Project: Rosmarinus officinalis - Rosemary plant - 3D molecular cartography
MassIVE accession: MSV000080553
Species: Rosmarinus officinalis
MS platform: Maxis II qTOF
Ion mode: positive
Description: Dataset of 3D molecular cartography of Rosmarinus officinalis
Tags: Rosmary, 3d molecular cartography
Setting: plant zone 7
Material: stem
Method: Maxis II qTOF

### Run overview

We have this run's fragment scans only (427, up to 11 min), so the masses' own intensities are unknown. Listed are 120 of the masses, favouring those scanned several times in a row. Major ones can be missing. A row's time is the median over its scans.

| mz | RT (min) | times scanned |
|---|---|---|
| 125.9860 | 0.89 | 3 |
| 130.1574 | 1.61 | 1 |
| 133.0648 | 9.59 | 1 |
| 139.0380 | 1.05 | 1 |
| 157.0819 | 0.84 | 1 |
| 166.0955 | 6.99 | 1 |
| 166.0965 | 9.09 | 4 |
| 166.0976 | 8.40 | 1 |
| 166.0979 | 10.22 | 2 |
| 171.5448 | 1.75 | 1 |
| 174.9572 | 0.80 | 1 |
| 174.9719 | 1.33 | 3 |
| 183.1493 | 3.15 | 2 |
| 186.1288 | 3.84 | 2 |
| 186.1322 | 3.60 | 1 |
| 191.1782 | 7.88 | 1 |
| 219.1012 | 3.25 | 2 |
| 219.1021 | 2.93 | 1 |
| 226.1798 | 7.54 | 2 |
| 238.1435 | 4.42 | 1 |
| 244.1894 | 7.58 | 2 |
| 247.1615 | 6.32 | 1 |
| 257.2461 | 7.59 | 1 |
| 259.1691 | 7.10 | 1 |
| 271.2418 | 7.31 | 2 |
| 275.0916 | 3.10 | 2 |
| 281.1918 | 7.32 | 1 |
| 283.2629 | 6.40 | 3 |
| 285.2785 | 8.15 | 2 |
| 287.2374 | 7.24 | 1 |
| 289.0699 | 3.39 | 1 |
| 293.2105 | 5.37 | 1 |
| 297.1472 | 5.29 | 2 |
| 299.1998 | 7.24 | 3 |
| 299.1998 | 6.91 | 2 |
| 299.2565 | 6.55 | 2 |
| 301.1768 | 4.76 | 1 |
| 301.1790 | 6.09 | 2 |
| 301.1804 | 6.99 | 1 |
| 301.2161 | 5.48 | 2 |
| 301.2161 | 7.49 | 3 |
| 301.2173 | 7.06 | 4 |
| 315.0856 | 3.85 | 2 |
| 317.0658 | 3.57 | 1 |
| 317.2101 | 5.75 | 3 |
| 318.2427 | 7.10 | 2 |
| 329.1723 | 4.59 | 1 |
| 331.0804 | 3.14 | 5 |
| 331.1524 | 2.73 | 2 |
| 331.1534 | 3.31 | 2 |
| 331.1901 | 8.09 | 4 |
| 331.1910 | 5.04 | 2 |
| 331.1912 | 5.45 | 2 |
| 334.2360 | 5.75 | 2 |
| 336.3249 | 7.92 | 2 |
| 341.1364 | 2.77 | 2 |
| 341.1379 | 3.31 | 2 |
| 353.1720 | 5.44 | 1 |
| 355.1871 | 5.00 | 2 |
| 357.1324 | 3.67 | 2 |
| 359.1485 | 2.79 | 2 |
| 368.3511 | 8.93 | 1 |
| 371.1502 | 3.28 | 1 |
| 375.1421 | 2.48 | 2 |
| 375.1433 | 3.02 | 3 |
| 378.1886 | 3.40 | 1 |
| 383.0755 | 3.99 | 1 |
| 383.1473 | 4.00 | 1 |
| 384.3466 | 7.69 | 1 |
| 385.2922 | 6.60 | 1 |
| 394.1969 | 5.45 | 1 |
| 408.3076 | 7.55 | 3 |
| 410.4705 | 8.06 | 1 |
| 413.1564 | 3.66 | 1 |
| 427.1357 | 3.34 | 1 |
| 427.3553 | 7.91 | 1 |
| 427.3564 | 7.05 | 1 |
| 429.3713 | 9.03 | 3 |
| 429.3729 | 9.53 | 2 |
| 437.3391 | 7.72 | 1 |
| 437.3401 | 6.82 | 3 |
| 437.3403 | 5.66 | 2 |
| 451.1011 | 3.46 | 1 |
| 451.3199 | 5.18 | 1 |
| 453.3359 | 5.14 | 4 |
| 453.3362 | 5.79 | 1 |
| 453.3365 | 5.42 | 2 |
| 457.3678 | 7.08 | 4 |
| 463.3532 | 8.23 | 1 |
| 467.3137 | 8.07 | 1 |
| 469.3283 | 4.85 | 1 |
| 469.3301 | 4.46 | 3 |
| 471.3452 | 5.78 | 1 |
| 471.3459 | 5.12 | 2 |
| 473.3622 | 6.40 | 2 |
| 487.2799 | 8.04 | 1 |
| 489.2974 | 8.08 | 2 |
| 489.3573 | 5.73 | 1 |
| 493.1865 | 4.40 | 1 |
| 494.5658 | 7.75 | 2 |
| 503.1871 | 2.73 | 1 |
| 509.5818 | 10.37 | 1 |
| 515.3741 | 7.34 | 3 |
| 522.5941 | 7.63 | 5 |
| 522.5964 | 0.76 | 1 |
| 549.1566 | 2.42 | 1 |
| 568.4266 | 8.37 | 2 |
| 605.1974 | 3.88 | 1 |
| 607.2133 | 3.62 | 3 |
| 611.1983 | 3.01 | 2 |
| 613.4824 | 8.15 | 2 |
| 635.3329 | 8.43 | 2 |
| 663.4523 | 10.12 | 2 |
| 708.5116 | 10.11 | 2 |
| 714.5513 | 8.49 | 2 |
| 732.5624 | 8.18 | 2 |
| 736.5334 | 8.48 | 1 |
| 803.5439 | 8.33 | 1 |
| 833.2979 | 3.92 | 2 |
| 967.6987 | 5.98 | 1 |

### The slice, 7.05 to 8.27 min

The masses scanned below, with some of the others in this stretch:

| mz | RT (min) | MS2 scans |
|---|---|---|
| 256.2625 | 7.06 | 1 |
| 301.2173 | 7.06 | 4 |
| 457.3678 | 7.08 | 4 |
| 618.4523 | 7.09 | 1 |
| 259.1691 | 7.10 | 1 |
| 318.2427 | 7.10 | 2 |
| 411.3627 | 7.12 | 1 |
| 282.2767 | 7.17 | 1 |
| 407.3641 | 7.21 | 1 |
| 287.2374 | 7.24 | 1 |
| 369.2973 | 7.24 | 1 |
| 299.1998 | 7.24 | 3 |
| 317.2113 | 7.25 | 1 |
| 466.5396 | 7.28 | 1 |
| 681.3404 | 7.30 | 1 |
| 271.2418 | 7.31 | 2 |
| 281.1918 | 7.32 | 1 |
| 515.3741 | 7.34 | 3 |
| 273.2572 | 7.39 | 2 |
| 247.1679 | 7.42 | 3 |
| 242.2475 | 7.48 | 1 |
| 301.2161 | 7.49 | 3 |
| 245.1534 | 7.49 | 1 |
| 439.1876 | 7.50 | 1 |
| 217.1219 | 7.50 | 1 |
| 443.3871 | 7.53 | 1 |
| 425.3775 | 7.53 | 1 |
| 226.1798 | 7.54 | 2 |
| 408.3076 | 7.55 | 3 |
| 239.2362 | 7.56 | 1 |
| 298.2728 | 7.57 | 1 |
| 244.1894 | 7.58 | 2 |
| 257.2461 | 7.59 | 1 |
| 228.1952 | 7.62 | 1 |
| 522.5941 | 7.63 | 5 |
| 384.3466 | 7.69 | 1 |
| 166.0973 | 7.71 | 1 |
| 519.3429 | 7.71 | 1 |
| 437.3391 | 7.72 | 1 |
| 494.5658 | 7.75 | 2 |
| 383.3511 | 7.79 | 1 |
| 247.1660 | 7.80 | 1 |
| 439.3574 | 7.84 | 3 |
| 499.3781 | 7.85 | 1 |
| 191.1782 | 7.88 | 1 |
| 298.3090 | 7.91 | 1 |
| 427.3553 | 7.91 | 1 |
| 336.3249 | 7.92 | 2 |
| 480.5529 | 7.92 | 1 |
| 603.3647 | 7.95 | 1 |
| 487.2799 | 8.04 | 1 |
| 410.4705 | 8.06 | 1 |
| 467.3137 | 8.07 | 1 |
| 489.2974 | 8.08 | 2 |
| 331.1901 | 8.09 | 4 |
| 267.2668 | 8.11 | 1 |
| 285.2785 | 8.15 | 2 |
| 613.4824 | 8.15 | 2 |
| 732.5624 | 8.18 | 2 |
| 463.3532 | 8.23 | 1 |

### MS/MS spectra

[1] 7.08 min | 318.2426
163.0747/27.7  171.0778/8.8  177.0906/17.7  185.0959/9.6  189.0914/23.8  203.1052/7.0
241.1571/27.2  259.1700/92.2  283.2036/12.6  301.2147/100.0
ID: Composition C20H32NO2+; not identified further.
Peaks:
  163.0747 C10H11O2+
  177.0906 C11H13O2+
  189.0914 C12H13O2+
  203.1052 C13H15O2+
  241.1571 C17H21O+
  259.1700 C17H23O2+ (loss of C3H9N)
  283.2036 C20H27O+ (loss of H2O + NH3)
  301.2147 C20H29O2+ (loss of NH3)

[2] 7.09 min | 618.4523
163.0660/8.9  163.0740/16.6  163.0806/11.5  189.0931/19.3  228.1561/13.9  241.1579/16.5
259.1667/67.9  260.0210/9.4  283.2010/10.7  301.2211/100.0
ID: Composition C40H60NO4+; not identified further. This ion alone may not settle the call. Much of the strong signal is not assigned to this ion.

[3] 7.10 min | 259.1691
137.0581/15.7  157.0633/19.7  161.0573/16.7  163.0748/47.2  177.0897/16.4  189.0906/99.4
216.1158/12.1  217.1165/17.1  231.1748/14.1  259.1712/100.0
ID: Composition C17H23O2+; not identified further. Possibly formed in the source.
Peaks:
  163.0748 C10H11O2+ (loss of C7H12)
  177.0897 C11H13O2+ (loss of C6H10)
  189.0906 C12H13O2+ (loss of C5H10)
  216.1158 C14H16O2+•
  231.1748 C16H23O+ (loss of CO)
  259.1712 C17H23O2+ (precursor)

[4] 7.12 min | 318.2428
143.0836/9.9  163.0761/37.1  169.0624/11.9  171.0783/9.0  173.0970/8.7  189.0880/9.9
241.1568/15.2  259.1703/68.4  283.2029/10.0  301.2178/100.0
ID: Composition C20H32NO2+; not identified further. This scan alone may not settle the call.
Peaks:
  163.0761 C10H11O2+
  173.0970 C12H13O+
  259.1703 C17H23O2+ (loss of C3H9N)
  301.2178 C20H29O2+ (loss of NH3)

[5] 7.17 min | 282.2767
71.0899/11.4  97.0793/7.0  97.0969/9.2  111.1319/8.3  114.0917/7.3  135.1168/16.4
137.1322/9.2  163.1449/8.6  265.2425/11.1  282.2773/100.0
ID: Composition C18H36NO+; not identified further. This scan alone may not settle the call.

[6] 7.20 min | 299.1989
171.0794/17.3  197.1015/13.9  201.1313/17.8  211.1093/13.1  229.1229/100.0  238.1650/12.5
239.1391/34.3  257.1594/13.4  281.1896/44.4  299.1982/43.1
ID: Tentative composition C20H27O2+.
Structure candidates for C20H26O2 [M+H]+, most likely first:
  Cc1c2c(cc3cc(C(C)C)c(O)c(O)c13)C(C)(C)CCC2: 0.15
  CC(C)c1cc2c(cc1O)C1(C)CCCC(C)(C)C1=CC2=O: 0.07
  none of these: 0.78
Peaks:
  171.0794 C12H11O+
  229.1229 C15H17O2+ (loss of C5H10)
  281.1896 C20H25O+ (loss of H2O)
  299.1982 C20H27O2+ (precursor)

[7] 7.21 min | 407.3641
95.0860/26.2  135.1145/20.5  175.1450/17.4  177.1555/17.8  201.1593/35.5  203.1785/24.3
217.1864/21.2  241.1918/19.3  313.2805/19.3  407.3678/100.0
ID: Tentative composition C30H47+. This scan alone may not settle the call. Much of the strong signal is not assigned to this ion.

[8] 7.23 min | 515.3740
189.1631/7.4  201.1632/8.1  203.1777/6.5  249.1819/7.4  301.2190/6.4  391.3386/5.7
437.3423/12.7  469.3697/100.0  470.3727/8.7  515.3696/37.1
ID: Likely formula C32H50O5 ([M+H]+, ion C32H51O5+).
Structure candidates for C32H50O5 [M+H]+, most likely first:
  COC(=O)C12CCC(C)(C)CC1C1=CCC3C4(C)CC(OC=O)C(O)C(C)(C)C4CCC3(C)C1(C)CC2: 0.06
  COC(=O)C12CCC(C)(C)CC1C1=CCC3C4(C)CC(O)C(OC=O)C(C)(C)C4CCC3(C)C1(C)CC2: 0.05
  C=C(C)C1CCC2(C(=O)O)CCC3(C)C(CCC4C5(C)CCC(O)C(C)(COC(C)=O)C5CCC43C)C12: 0.05
  CC(=O)OCC12CCC(O)C(C)(C)C1CCC1(C)C2CC=C2C3CC(C)(C)CCC3(C(=O)O)CCC21C: 0.04
  CC1(C)CCC2(C(=O)O)CCC3(CO)C(=CCC4C5(C)CCC6(OCCO6)C(C)(C)C5CCC43C)C2C1: 0.04
  none of these: 0.76
Peaks:
  189.1631 C14H21+
  201.1632 C15H21+
  391.3386 C29H43+
  437.3423 C30H45O2+ (loss of C2H6O3)
  469.3697 C31H49O3+ (loss of CH2O2)
  515.3696 C32H51O5+ (precursor)

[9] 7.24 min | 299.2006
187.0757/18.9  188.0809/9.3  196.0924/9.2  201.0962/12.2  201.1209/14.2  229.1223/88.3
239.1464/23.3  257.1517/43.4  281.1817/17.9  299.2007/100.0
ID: Likely formula C20H26O2 ([M+H]+, ion C20H27O2+).
Peaks:
  187.0757 C12H11O2+
  229.1223 C15H17O2+ (loss of C5H10)
  257.1517 C17H21O2+ (loss of C3H6)
  299.2007 C20H27O2+ (precursor)

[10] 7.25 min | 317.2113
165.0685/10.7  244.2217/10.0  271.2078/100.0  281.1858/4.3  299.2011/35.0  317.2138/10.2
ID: Likely formula C20H28O3 ([M+H]+, ion C20H29O3+).
Peaks:
  271.2078 C19H27O+ (loss of CH2O2)
  299.2011 C20H27O2+ (loss of H2O)
  317.2138 C20H29O3+ (precursor)

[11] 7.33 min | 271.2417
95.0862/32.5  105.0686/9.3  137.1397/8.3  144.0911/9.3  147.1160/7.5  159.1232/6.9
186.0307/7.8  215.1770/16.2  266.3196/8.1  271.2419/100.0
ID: Composition C20H31+; not identified further.

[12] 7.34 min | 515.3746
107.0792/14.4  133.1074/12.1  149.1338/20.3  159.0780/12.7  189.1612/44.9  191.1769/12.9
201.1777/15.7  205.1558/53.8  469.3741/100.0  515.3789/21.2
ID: Composition C32H51O5+; not identified further. This scan alone may not settle the call.

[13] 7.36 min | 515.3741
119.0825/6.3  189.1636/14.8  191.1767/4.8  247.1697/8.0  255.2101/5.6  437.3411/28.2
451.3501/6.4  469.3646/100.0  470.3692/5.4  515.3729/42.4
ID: Likely formula C32H50O5 ([M+H]+, ion C32H51O5+).
Structure candidates for C32H50O5 [M+H]+, most likely first:
  COC(=O)C12CCC(C)C(C)C1C1C(=O)CC3C4(C)CCC(OC=O)C(C)(C)C4CCC3(C)C1(C)CC2: 0.07
  COC(=O)C12CCC(C)(C)CC1C1=CCC3C4(C)CC(OC=O)C(O)C(C)(C)C4CCC3(C)C1(C)CC2: 0.06
  COC(=O)C1CCC2(CO)C(CCC3(C)C2CC=C2C4CC(C)(C)CCC4(C(=O)O)CCC23C)C1(C)C: 0.05
  COC(=O)C12CCC(C)(C)CC1C1=CCC3C4(C)CC(O)C(OC=O)C(C)(C)C4CCC3(C)C1(C)CC2: 0.04
  CC(=O)OCC12CCC3(C(=O)O)CCC(C)C(C)C3C1=CCC1C3(C)CCC(O)C(C)(C)C3CCC12C: 0.03
  none of these: 0.75
Peaks:
  189.1636 C14H21+
  247.1697 C16H23O2+
  255.2101 C19H27+
  437.3411 C30H45O2+ (loss of C2H6O3)
  469.3646 C31H49O3+ (loss of CH2O2)
  515.3729 C32H51O5+ (precursor)

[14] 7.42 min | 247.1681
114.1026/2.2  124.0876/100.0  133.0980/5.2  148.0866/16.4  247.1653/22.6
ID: Tentative composition C12H19N6+. This scan alone may not settle the call.
Peaks:
  124.0876 C6H10N3+
  148.0866 C8H10N3+ (loss of C4H9N3)
  247.1653 C12H19N6+ (precursor)

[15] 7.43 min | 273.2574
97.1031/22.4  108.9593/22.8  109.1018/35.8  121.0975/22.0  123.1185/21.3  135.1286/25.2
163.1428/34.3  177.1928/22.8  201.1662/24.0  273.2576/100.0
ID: Tentative composition C20H33+. Much of the strong signal is not assigned to this ion.

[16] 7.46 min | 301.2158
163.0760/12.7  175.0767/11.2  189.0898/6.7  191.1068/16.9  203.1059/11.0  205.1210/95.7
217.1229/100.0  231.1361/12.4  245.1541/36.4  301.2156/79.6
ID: Composition C20H29O2+; not identified further.
Structure candidates for C20H28O2 [M+H]+, most likely first:
  Sugiol, CC(C)c1cc2c(cc1O)C1(C)CCCC(C)(C)C1CC2=O: 0.06
  CC(C)c1cc2c3c(c1O)OC1CCC(C)(C)C(CC2)C31C: 0.04
  none of these: 0.90
Peaks:
  163.0760 C10H11O2+
  175.0767 C11H11O2+
  189.0898 C12H13O2+
  191.1068 C12H15O2+
  203.1059 C13H15O2+ (loss of C7H14)
  205.1210 C13H17O2+ (loss of C7H12)
  217.1229 C14H17O2+ (loss of C6H12)
  245.1541 C16H21O2+ (loss of C4H8)
  301.2156 C20H29O2+ (precursor)

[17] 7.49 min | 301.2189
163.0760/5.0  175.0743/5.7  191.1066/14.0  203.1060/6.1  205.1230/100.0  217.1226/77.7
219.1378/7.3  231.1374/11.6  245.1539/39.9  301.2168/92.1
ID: Composition C20H29O2+; not identified further. Class: Prenol lipids.
Structure candidates for C20H28O2 [M+H]+, most likely first:
  Sugiol, CC(C)c1cc2c(cc1O)C1(C)CCCC(C)(C)C1CC2=O: 0.06
  CC(C)c1cc2c3c(c1O)OC1CCC(C)(C)C(CC2)C31C: 0.04
  none of these: 0.90
Peaks:
  163.0760 C10H11O2+
  175.0743 C11H11O2+
  191.1066 C12H15O2+
  203.1060 C13H15O2+ (loss of C7H14)
  205.1230 C13H17O2+ (loss of C7H12)
  217.1226 C14H17O2+ (loss of C6H12)
  219.1378 C14H19O2+ (loss of C6H10)
  231.1374 C15H19O2+ (loss of C5H10)
  245.1539 C16H21O2+ (loss of C4H8)
  301.2168 C20H29O2+ (precursor)

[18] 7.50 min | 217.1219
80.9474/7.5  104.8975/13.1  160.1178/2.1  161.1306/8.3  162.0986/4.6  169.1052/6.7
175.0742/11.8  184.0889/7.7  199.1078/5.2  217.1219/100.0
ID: Tentative composition C14H17O2+.

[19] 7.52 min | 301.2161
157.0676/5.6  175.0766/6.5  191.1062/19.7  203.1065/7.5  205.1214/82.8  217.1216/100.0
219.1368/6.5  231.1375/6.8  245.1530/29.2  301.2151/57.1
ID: Composition C20H29O2+; not identified further.
Structure candidates for C20H28O2 [M+H]+, most likely first:
  Sugiol, CC(C)c1cc2c(cc1O)C1(C)CCCC(C)(C)C1CC2=O: 0.06
  CC(C)c1cc2c3c(c1O)OC1CCC(C)(C)C(CC2)C31C: 0.04
  none of these: 0.90
Peaks:
  175.0766 C11H11O2+
  191.1062 C12H15O2+
  203.1065 C13H15O2+ (loss of C7H14)
  205.1214 C13H17O2+ (loss of C7H12)
  217.1216 C14H17O2+ (loss of C6H12)
  219.1368 C14H19O2+ (loss of C6H10)
  231.1375 C15H19O2+ (loss of C5H10)
  245.1530 C16H21O2+ (loss of C4H8)
  301.2151 C20H29O2+ (precursor)

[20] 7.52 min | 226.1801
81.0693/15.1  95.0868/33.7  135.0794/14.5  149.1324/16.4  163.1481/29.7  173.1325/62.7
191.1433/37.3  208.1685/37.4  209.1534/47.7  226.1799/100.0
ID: Composition C13H24NO2+; not identified further.
Peaks:
  81.0693 C6H9+
  95.0868 C7H11+
  149.1324 C11H17+ (loss of C2H7NO2)
  163.1481 C12H19+ (loss of CH5NO2)
  173.1325 C13H17+ (loss of 2 H2O + NH3)
  191.1433 C13H19O+ (loss of H2O + NH3)
  208.1685 C13H22NO+ (loss of H2O)
  209.1534 C13H21O2+ (loss of NH3)
  226.1799 C13H24NO2+ (precursor)

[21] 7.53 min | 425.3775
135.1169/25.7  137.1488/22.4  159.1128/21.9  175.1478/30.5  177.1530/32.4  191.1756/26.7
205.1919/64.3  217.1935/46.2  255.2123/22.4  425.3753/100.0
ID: Likely formula C30H48O ([M+H]+, ion C30H49O+).

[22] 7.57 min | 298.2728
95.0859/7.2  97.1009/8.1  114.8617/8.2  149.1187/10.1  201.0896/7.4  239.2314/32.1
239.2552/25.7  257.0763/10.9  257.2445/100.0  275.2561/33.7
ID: Tentative composition C18H36NO2+. This scan alone may not settle the call. Much of the strong signal is not assigned to this ion.

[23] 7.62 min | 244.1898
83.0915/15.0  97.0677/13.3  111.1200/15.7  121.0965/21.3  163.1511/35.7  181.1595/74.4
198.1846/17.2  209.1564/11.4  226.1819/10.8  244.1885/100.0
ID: Mass differences fit CH2O2 to 198.1846.

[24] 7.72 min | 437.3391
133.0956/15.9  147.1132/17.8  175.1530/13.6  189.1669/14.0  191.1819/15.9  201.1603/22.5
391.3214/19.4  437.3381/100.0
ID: Tentative composition C30H45O2+. Much of the strong signal is not assigned to this ion.

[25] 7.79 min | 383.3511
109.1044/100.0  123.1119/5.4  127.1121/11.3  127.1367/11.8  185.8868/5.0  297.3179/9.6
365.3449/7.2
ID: Composition C24H47O3+; not identified further. This scan alone may not settle the call. Much of the strong signal is not assigned to this ion.

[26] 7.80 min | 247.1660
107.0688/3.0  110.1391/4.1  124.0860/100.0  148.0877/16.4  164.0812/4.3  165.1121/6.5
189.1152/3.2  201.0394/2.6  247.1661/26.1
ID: Tentative composition C12H19N6+.
Peaks:
  124.0860 C6H10N3+
  148.0877 C8H10N3+ (loss of C4H9N3)
  247.1661 C12H19N6+ (precursor)

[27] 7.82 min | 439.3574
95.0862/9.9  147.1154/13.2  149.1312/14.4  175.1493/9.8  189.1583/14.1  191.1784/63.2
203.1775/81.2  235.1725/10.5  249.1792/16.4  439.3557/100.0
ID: Composition C30H47O2+; not identified further. This scan alone may not settle the call.

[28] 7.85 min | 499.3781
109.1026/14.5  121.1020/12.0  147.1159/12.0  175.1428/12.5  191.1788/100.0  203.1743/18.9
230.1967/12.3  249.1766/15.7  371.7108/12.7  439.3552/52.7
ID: Composition C32H51O4+; not identified further. Class: Prenol lipids.
Peaks:
  121.1020 C9H13+
  147.1159 C11H15+
  191.1788 C14H23+
  439.3552 C30H47O2+ (loss of C2H4O2)

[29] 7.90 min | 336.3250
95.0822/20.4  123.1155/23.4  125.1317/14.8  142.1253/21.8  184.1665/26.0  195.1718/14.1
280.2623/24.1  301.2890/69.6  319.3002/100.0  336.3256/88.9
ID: A weak lead: FA 22:2 amide, C22H41NO, [M+H]+.

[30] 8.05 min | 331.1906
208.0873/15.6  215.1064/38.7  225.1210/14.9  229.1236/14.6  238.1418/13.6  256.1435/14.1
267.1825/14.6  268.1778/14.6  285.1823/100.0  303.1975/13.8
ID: Mass differences fit CO to 303.1975.

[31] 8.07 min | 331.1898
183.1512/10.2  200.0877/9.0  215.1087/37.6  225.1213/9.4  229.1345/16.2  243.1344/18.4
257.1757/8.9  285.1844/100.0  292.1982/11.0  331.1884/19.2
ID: Tentatively Carnosol, CC(C)c1cc2c(c(O)c1O)C13CCCC(C)(C)C1CC2OC3=O or a related isomer (C20H26O4, [M+H]+).
Structure candidates for C20H26O4 [M+H]+, most likely first:
  Carnosol, CC(C)c1cc2c(c(O)c1O)C13CCCC(C)(C)C1CC2OC3=O: 0.33
  CC(C)c1cc(O)c2c(c1O)C1CC3C(C)(C)CCCC23C(=O)O1: 0.10
  CC(C)c1cc2c(c(O)c1O)C13CCCC(C)(COC1=O)C3CC2: 0.05
  none of these: 0.52
Peaks:
  285.1844 C19H25O2+ (loss of CH2O2)
  331.1884 C20H27O4+ (precursor)

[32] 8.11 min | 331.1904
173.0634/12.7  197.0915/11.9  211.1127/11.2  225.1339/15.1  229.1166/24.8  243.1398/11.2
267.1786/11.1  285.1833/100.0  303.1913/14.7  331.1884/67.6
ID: [M+H]+ of C20H26O4; best candidate, uncertain: Carnosol, CC(C)c1cc2c(c(O)c1O)C13CCCC(C)(C)C1CC2OC3=O.
Structure candidates for C20H26O4 [M+H]+, most likely first:
  Carnosol, CC(C)c1cc2c(c(O)c1O)C13CCCC(C)(C)C1CC2OC3=O: 0.56
  CC(C)c1cc(O)c2c(c1O)C1CC3C(C)(C)CCCC23C(=O)O1: 0.04
  none of these: 0.40
Peaks:
  211.1127 C15H15O+
  243.1398 C16H19O2+ (loss of C4H8O2)
  285.1833 C19H25O2+ (loss of CH2O2)
  331.1884 C20H27O4+ (precursor)

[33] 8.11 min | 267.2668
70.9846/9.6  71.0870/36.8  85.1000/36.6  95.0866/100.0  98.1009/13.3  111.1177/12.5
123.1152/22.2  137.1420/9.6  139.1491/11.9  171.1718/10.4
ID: Composition C18H35O+; not identified further.
Peaks:
  85.1000 C6H13+
  95.0866 C7H11+
  111.1177 C8H15+
  139.1491 C10H19+

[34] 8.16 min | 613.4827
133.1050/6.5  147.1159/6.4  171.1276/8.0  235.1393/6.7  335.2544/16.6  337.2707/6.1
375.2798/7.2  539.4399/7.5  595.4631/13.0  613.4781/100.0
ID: Tentative composition C39H65O5+. This scan alone may not settle the call.

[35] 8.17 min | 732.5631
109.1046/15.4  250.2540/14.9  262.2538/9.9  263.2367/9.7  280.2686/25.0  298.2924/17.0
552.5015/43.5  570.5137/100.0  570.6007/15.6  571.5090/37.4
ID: Likely formula C40H77NO10 ([M+H]+, ion C40H78NO10+). Class: Sphingolipids.
Peaks:
  250.2540 C17H32N+
  262.2538 C18H32N+
  263.2367 C18H31O+
  552.5015 C34H66NO4+
  570.5137 C34H68NO5+
  571.5090 C38H67O3+

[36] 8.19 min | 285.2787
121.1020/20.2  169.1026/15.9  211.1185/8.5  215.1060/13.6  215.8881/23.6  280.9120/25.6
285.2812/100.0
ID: Tentative composition C18H37O2+. This scan alone may not settle the call.

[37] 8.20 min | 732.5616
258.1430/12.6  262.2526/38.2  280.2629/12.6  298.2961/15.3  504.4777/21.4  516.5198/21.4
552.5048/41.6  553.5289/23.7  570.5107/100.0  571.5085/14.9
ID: Likely the lipid HexCer 34:1;O4 (C40H77NO10, [M+H]+).
Peaks:
  262.2526 C18H32N+
  280.2629 C18H34NO+
  504.4777 C33H62NO2+
  570.5107 C34H68NO5+
  571.5085 C38H67O3+

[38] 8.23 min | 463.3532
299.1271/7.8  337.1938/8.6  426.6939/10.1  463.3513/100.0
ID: Tentative composition C30H48NaO2+.

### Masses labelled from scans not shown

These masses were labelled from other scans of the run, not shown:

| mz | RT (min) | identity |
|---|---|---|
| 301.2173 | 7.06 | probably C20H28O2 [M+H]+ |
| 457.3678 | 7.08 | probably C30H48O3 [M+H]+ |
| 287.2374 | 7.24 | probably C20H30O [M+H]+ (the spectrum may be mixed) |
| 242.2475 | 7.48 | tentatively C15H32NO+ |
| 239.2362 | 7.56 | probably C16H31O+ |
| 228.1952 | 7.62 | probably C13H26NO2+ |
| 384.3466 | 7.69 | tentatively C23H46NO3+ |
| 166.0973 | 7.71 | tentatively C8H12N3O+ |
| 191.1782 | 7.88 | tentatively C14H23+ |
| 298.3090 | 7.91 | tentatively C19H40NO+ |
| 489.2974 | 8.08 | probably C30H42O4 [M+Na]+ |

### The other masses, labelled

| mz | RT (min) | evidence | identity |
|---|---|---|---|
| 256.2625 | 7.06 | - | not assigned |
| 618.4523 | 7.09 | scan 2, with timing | probably [2M+NH4]+ of the molecule that gives 301.2173 (C20H28O2) |
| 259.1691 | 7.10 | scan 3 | C17H23O2+ |
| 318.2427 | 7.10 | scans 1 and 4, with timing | probably [M+NH4]+ of the molecule that gives 301.2173 (C20H28O2) |
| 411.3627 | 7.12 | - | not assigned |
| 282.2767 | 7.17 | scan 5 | probably C18H36NO+ |
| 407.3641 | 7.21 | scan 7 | tentatively C30H47+ (the spectrum may be mixed) |
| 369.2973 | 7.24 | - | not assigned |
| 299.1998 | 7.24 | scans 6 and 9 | probably C20H26O2 [M+H]+ |
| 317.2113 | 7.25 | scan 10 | probably C20H28O3 [M+H]+ |
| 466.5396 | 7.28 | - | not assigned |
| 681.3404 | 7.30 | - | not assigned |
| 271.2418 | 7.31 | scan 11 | probably C20H31+ |
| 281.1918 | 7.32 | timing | probably [M+H-2H2O]+ of the molecule that gives 317.2113 (C20H28O3) |
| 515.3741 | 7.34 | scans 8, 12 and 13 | probably C32H50O5 [M+H]+ |
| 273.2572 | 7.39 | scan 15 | tentatively C20H33+ (the spectrum may be mixed) |
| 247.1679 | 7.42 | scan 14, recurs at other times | tentatively C12H19N6+ (perhaps background, or a peak's tail) |
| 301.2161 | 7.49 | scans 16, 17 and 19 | C20H29O2+ |
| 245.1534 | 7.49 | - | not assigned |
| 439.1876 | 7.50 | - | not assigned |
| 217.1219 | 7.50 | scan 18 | tentatively C14H17O2+ |
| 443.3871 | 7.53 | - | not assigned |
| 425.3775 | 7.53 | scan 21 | probably C30H48O [M+H]+ |
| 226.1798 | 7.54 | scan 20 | C13H24NO2+ |
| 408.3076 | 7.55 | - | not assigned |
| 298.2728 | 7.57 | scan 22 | tentatively C18H36NO2+ (the spectrum may be mixed) |
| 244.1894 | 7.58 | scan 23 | not assigned |
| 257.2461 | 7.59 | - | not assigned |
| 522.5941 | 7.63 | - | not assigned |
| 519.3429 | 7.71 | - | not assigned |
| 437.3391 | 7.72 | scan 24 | tentatively C30H45O2+ (the spectrum may be mixed) |
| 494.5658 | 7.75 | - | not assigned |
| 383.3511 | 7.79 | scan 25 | probably C24H47O3+ (the spectrum may be mixed) |
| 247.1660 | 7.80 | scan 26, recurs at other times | tentatively C12H19N6+ (perhaps background, or a peak's tail) |
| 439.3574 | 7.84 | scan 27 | probably C30H47O2+ |
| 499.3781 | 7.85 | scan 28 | C32H51O4+ |
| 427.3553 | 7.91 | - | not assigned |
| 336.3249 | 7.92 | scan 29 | tentatively FA 22:2 amide, C22H41NO [M+H]+, usually a lab contaminant |
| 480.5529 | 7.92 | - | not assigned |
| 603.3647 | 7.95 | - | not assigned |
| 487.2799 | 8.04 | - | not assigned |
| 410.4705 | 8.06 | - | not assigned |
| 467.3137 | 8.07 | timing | probably [M+H]+ of the molecule that gives 489.2974 (C30H42O4) |
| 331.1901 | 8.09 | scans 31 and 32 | tentatively Carnosol or an isomer, C20H26O4 [M+H]+ |
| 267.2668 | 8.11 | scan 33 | C18H35O+ |
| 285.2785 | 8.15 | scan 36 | tentatively C18H37O2+ |
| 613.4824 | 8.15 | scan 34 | tentatively C39H65O5+ |
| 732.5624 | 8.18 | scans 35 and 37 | likely HexCer 34:1;O4, C40H77NO10 [M+H]+ |
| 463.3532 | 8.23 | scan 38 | tentatively C30H48NaO2+ |

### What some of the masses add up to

- At 7.06 min, 3 masses probably come from one molecule, C20H28O2: 301.2173 [M+H]+, 318.2427 [M+NH4]+ and 618.4523 [2M+NH4]+.
- At 7.25 min, 2 masses probably come from one molecule, C20H28O3: 317.2113 [M+H]+ and 281.1918 [M+H-2H2O]+.
- At 8.08 min, 2 masses probably come from one molecule, C30H42O4: 489.2974 [M+Na]+ and 467.3137 [M+H]+.